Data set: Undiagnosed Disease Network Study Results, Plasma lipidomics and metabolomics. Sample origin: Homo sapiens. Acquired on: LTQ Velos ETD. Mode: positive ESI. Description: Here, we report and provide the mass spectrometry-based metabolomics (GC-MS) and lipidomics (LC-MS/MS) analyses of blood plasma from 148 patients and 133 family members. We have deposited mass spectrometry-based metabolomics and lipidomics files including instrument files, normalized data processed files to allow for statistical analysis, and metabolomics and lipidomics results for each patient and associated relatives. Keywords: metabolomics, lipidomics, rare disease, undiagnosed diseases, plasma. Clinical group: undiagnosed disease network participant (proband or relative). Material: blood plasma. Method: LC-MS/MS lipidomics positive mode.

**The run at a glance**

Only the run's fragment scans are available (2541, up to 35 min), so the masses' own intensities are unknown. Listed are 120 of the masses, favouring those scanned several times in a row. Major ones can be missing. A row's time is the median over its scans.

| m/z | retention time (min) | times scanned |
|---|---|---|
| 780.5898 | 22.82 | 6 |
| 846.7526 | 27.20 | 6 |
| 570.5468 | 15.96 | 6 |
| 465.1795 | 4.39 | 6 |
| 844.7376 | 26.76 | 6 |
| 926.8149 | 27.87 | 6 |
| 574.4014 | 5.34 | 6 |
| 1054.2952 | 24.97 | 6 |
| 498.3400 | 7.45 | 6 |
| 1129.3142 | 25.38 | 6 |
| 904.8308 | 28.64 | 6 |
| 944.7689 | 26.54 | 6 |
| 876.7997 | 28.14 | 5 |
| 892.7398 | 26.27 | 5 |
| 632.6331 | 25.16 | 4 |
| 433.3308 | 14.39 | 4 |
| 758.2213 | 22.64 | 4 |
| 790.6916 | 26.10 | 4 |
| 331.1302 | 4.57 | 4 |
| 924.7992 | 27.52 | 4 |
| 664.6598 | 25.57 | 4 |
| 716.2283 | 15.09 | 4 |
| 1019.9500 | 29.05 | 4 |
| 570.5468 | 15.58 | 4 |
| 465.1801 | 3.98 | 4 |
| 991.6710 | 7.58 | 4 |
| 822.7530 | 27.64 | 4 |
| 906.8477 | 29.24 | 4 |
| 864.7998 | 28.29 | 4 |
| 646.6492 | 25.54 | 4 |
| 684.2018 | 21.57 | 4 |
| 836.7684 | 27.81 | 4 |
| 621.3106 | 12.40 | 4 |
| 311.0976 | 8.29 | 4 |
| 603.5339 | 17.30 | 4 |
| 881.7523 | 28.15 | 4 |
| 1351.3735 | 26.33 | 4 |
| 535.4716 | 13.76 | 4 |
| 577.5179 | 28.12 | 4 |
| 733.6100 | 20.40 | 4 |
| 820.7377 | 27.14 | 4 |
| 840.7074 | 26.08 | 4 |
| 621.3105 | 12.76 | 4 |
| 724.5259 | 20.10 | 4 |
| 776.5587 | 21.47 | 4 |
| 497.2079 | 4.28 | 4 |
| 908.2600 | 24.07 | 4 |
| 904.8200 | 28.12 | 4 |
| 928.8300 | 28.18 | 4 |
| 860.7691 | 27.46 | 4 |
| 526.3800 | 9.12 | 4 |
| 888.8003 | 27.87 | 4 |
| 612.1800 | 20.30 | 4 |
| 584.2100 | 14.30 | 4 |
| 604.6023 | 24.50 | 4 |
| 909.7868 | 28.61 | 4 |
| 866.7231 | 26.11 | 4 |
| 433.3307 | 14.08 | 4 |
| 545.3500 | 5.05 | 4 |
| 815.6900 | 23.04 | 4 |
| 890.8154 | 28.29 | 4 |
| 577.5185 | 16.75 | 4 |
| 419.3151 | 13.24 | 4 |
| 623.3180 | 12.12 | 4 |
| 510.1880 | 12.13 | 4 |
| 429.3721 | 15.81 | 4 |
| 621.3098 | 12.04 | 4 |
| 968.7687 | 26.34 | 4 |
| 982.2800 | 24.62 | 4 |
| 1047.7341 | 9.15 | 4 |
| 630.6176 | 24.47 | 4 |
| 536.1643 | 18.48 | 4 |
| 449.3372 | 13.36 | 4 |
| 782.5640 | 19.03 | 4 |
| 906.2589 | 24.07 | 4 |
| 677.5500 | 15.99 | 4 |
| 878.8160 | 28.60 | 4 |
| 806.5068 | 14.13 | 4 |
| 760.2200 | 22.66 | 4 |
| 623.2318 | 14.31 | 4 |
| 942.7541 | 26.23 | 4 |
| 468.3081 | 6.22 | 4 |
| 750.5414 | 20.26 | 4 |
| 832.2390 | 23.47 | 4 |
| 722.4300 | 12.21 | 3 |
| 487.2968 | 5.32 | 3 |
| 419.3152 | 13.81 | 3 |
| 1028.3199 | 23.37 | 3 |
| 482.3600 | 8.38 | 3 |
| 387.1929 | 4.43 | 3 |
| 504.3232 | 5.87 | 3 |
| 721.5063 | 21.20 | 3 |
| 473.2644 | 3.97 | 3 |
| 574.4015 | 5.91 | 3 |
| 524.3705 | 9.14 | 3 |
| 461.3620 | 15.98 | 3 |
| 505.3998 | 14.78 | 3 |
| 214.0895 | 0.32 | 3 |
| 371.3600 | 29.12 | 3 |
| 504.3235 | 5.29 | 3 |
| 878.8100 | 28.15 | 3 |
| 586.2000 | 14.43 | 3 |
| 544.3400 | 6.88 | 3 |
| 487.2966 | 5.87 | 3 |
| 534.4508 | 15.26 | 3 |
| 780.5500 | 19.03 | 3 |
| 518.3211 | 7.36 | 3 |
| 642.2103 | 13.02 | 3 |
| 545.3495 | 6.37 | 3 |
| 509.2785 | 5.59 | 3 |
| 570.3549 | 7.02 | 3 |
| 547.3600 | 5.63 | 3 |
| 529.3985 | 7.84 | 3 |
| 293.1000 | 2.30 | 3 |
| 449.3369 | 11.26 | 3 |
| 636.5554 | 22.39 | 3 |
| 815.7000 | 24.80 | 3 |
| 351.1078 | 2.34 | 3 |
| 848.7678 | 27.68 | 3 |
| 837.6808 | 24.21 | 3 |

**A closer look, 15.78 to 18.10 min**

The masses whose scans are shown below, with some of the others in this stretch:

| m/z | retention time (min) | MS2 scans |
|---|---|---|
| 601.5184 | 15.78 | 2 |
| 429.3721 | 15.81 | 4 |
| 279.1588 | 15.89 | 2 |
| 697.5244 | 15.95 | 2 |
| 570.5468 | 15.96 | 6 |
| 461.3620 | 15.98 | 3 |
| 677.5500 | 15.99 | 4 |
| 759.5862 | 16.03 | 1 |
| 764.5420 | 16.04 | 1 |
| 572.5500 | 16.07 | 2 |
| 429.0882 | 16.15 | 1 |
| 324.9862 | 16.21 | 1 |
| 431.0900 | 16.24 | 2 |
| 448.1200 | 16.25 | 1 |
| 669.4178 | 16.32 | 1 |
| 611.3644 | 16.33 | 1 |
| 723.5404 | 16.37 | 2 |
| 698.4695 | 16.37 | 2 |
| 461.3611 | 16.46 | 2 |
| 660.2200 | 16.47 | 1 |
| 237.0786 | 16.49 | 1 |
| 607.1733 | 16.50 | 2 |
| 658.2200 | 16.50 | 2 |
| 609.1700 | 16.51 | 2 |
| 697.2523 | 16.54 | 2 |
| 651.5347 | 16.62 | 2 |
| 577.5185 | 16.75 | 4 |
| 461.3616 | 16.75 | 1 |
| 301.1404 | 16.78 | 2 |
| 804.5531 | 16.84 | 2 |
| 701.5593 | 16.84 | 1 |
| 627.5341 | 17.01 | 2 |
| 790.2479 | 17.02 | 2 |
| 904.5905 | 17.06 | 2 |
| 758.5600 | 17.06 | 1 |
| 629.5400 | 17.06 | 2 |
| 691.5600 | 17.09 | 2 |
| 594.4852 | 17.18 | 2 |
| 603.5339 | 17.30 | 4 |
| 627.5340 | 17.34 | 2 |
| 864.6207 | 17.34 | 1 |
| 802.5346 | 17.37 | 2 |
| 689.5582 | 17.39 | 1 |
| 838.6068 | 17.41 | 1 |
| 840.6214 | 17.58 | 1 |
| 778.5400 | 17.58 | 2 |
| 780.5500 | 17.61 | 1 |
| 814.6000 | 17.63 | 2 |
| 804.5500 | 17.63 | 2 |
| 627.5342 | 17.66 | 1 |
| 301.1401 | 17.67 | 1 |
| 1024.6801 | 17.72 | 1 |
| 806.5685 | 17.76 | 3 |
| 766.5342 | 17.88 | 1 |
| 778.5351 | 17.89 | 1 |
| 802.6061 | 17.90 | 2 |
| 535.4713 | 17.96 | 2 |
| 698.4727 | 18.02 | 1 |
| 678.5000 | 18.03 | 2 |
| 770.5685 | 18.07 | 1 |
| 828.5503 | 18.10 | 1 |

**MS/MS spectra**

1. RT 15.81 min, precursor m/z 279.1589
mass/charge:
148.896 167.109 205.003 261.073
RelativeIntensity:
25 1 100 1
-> Best ion formula, uncertain: C16H23O4+. Some main peaks are unassigned, so the spectrum may be mixed.

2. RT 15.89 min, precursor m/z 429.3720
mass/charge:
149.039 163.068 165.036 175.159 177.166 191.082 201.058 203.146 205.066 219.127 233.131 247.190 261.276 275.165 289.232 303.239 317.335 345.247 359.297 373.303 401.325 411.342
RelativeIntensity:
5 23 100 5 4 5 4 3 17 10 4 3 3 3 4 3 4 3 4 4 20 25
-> The ion is C29H49O2+. This scan alone may not settle the call. Some main peaks are unassigned, so the spectrum may be mixed.

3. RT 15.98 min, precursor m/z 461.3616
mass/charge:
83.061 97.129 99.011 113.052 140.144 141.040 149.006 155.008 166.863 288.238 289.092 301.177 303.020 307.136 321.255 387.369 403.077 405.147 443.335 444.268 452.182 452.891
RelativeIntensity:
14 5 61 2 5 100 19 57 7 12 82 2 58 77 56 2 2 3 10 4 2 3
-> Best ion formula, uncertain: C29H49O4+. This scan alone may not settle the call. Some main peaks are unassigned, so the spectrum may be mixed.

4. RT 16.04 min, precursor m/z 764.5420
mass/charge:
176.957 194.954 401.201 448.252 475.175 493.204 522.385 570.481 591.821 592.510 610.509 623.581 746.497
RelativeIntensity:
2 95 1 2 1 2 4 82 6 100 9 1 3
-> Best ion formula, uncertain: C40H79NO10P+. This scan alone may not settle the call.

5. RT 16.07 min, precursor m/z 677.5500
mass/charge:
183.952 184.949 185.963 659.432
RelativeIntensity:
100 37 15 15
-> Likely inorganic or metal-containing ion. Estimated probability 0.80.

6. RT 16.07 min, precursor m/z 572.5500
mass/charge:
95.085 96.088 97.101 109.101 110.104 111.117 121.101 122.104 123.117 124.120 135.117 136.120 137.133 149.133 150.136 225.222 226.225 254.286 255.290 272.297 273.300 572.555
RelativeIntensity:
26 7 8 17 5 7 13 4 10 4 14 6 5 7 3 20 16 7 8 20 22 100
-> Fragments with one fitting formula: 149.133 C11H17+, 137.133 C10H17+, 135.117 C10H15+, 123.117 C9H15+, 121.101 C9H13+, 111.117 C8H15+, 109.101 C8H13+, 97.101 C7H13+, 95.085 C7H11+. No formula scored well. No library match.

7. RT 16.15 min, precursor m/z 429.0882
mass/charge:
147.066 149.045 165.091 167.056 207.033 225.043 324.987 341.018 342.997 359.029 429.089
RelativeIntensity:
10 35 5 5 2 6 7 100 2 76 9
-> Likely siloxane background ion. Estimated probability 0.95.

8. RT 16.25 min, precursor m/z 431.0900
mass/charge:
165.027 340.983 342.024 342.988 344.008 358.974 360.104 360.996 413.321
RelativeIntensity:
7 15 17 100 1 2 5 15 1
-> Likely inorganic or metal-containing ion. This scan alone may not settle the call. Estimated probability 0.78.

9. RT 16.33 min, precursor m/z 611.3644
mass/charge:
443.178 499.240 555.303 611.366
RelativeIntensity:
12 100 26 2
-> Best ion formula, uncertain: C40H52O3P+. Estimated probability 0.66. Likely class: Benzene and substituted derivatives.
Peaks: m/z 443.178 C28H28O3P+ | m/z 499.240 C32H36O3P+ | m/z 555.303 C36H44O3P+ | m/z 611.366 precursor
Structure candidates for C40H51O3P [M+H]+, most likely first: CC(C)(C)c1ccc(OP(Oc2ccc(-c3ccccc3)cc2)Oc2ccc(C(C)(C)C)cc2C(C)(C)C)c(C(C)(C)C)c1 (in silico) (0.10) | none of these (0.90)

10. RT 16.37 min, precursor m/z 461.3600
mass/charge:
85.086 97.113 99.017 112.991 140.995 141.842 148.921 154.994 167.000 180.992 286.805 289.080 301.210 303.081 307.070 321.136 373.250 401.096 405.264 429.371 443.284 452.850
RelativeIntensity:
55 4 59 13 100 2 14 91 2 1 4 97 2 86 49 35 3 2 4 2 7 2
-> Best ion formula, uncertain: C29H49O4+. This scan alone may not settle the call. Some main peaks are unassigned, so the spectrum may be mixed.

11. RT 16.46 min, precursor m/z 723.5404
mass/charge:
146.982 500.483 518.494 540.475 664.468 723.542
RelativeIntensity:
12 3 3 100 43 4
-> Tentatively the lipid SM 34:2;O2 (C39H77N2O6P, [M+Na]+). Estimated probability 0.55.
Peaks: m/z 146.982 C2H5NaO4P+ | m/z 540.475 C34H63NNaO2+ | m/z 664.468 C36H68NNaO6P+ | m/z 723.542 precursor

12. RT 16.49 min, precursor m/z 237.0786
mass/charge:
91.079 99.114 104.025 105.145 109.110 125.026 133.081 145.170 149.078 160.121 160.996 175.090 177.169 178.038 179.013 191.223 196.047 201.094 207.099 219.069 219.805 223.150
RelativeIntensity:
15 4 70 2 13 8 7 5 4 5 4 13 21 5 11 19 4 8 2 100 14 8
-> [M+H]+ of C12H13ClN2O; best candidate, uncertain: reproxalap, CC(C)(O)c1nc2ccc(Cl)cc2cc1N. Estimated probability 0.57.
Peaks: m/z 104.025 C4H7ClN+ | m/z 179.013 C9H6ClNO+• | m/z 219.069 C12H12ClN2+
Structure candidates for C12H13ClN2O [M+H]+, most likely first: reproxalap, CC(C)(O)c1nc2ccc(Cl)cc2cc1N (0.57) | none of these (0.43)

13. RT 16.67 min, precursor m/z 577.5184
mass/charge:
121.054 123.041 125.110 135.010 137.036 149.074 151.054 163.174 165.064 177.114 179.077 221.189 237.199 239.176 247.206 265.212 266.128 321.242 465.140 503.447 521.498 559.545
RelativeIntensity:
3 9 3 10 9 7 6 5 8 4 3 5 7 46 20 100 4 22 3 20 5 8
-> Best ion formula, uncertain: C37H69O4+. Some main peaks are unassigned, so the spectrum may be mixed.

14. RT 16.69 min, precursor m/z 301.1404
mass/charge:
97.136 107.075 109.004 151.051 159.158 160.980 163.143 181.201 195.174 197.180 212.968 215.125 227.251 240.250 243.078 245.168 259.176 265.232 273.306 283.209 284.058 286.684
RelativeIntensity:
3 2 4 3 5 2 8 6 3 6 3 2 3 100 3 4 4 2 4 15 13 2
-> Best ion formula, uncertain: C16H22NaO4+. This scan alone may not settle the call. Some main peaks are unassigned, so the spectrum may be mixed.

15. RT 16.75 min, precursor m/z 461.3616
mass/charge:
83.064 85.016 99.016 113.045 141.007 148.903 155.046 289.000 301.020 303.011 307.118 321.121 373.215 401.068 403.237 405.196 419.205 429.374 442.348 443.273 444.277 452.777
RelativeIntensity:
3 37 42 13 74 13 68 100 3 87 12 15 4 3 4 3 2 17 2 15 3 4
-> Best ion formula, uncertain: C29H49O4+. This scan alone may not settle the call. Some main peaks are unassigned, so the spectrum may be mixed.

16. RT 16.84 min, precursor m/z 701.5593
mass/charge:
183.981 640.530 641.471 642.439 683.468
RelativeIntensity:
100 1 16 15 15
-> Best ion formula, uncertain: C39H78N2O6P+. This scan alone may not settle the call. Some main peaks are unassigned, so the spectrum may be mixed.

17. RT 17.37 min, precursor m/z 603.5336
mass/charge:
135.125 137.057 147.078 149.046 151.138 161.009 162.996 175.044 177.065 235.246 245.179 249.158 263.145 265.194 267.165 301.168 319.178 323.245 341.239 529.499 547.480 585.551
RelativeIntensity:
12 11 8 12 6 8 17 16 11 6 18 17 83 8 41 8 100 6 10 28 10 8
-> Best ion formula, uncertain: C39H71O4+. This scan alone may not settle the call. Some main peaks are unassigned, so the spectrum may be mixed.

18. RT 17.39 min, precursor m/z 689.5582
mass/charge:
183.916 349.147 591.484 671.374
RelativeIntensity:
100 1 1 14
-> Best ion formula, uncertain: C38H78N2O6P+. Some main peaks are unassigned, so the spectrum may be mixed.

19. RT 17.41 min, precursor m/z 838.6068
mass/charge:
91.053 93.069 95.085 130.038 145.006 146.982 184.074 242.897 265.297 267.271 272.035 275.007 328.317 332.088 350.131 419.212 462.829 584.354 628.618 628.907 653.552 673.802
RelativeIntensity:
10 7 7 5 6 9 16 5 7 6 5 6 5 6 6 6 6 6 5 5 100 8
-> Fragments with one fitting formula: 95.085 C7H11+, 93.069 C7H9+. No formula scored well. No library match.

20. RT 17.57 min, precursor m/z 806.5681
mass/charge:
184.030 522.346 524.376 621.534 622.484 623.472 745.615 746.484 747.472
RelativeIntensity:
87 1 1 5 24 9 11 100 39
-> Best ion formula, uncertain: C46H81NO8P+. This scan alone may not settle the call.

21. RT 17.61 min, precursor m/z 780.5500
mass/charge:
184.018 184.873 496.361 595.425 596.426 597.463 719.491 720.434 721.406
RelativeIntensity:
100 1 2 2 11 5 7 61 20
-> Best ion formula, uncertain: C44H79NO8P+. Some main peaks are unassigned, so the spectrum may be mixed.

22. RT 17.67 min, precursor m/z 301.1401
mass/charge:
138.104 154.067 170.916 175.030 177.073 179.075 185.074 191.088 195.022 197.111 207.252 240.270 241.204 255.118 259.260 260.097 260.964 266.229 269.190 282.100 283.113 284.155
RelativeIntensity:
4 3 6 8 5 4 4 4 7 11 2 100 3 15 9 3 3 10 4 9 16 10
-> The ion is C16H22NaO4+. Another ion of the same compound would help confirm this. Some main peaks are unassigned, so the spectrum may be mixed.

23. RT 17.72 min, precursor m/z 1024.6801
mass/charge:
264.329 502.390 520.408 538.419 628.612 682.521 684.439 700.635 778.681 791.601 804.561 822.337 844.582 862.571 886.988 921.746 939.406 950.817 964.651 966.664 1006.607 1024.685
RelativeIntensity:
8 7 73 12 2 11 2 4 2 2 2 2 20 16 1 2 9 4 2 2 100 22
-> Best ion formula, uncertain: C52H98NO18+. This scan alone may not settle the call. Some main peaks are unassigned, so the spectrum may be mixed.

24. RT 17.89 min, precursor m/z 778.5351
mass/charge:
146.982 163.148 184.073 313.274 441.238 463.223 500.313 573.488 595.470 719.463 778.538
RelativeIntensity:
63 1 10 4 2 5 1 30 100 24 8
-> Best ion formula, uncertain: C42H78NNaO8P+. Estimated probability 0.51.
Peaks: m/z 146.982 C2H5NaO4P+ | m/z 463.223 C23H37NaO6P+ | m/z 573.488 C37H65O4+ | m/z 719.463 C39H69NaO8P+ | m/z 778.538 precursor

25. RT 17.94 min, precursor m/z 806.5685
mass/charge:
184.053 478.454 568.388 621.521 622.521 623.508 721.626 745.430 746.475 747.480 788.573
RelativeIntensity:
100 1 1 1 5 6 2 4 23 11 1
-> Best ion formula, uncertain: C46H81NO8P+. This scan alone may not settle the call. Estimated probability 0.72.
Peaks: m/z 622.521 C41H68NO3+

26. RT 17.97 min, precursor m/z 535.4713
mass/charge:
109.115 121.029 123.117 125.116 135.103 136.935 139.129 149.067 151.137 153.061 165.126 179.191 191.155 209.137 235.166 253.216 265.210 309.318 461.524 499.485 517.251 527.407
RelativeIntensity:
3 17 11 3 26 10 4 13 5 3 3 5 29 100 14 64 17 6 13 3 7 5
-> Best ion formula, uncertain: C34H63O4+. Some main peaks are unassigned, so the spectrum may be mixed.

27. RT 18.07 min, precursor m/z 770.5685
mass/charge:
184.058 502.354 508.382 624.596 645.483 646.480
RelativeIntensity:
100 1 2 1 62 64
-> Best ion formula, uncertain: C43H81NO8P+. Estimated probability 0.59. Likely class: Glycerophospholipids.
Peaks: m/z 645.483 C36H70O7P+ | m/z 646.480 C35H69NO7P+

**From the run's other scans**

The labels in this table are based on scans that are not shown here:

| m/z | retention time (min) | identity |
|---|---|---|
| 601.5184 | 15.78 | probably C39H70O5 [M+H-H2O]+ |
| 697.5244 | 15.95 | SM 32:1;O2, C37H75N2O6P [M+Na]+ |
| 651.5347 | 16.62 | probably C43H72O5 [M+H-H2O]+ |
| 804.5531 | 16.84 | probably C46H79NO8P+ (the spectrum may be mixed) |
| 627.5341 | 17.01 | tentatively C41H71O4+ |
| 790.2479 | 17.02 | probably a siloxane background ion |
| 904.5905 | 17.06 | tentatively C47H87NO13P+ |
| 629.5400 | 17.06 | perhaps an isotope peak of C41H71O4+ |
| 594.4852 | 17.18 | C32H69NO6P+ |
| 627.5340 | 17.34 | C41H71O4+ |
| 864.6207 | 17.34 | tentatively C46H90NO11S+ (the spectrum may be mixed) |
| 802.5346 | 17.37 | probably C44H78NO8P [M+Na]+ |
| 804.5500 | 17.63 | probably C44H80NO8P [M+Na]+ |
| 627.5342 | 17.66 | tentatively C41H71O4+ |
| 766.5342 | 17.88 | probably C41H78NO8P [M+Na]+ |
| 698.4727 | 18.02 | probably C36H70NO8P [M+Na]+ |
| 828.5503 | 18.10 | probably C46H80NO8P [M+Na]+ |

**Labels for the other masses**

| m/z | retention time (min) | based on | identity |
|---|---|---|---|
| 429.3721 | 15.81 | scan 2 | probably C29H49O2+ (the spectrum may be mixed) |
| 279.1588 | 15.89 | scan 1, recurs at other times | tentatively C16H23O4+ (the spectrum may be mixed) (perhaps background, or a peak's tail) |
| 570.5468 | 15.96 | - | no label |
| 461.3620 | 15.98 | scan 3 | tentatively C29H49O4+ (the spectrum may be mixed) |
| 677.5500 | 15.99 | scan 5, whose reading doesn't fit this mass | no label |
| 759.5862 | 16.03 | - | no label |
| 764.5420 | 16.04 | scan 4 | tentatively C40H79NO10P+ |
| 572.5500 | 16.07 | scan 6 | no label |
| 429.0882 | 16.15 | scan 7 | probably a siloxane background ion |
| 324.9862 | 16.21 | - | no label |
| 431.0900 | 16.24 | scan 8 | probably an inorganic or metal-containing ion |
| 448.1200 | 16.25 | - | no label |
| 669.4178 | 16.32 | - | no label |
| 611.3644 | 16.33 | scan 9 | tentatively C40H52O3P+ |
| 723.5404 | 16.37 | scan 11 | tentatively SM 34:2;O2, C39H77N2O6P [M+Na]+ |
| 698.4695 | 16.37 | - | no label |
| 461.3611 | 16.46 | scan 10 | tentatively C29H49O4+ (the spectrum may be mixed) |
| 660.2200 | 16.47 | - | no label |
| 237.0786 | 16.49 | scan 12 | tentatively reproxalap, C12H13ClN2O [M+H]+ |
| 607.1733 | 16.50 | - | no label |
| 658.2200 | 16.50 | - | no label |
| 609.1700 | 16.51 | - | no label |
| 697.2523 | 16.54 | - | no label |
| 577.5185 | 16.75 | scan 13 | tentatively C37H69O4+ (the spectrum may be mixed) |
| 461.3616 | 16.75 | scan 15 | tentatively C29H49O4+ (the spectrum may be mixed) |
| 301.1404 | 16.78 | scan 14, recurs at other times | tentatively C16H22NaO4+ (the spectrum may be mixed) (perhaps background, or a peak's tail) |
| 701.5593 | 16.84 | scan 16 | tentatively C39H78N2O6P+ (the spectrum may be mixed) |
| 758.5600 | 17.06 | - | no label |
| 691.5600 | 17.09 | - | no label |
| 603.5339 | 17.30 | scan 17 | tentatively C39H71O4+ (the spectrum may be mixed) |
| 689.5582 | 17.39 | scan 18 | tentatively C38H78N2O6P+ (the spectrum may be mixed) |
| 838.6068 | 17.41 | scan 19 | no label |
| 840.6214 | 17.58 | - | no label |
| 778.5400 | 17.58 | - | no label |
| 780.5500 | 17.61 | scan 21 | tentatively C44H79NO8P+ (the spectrum may be mixed) |
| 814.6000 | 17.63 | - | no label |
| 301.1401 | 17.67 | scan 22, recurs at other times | probably C16H22NaO4+ (the spectrum may be mixed) (perhaps background, or a peak's tail) |
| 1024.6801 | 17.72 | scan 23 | tentatively C52H98NO18+ (the spectrum may be mixed) |
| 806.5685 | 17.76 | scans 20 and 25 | tentatively C46H81NO8P+ |
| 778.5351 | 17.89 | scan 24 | tentatively C42H78NNaO8P+ |
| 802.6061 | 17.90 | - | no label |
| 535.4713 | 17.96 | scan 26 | tentatively C34H63O4+ (the spectrum may be mixed) |
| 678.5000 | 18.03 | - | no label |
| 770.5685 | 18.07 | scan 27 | tentatively C43H81NO8P+ |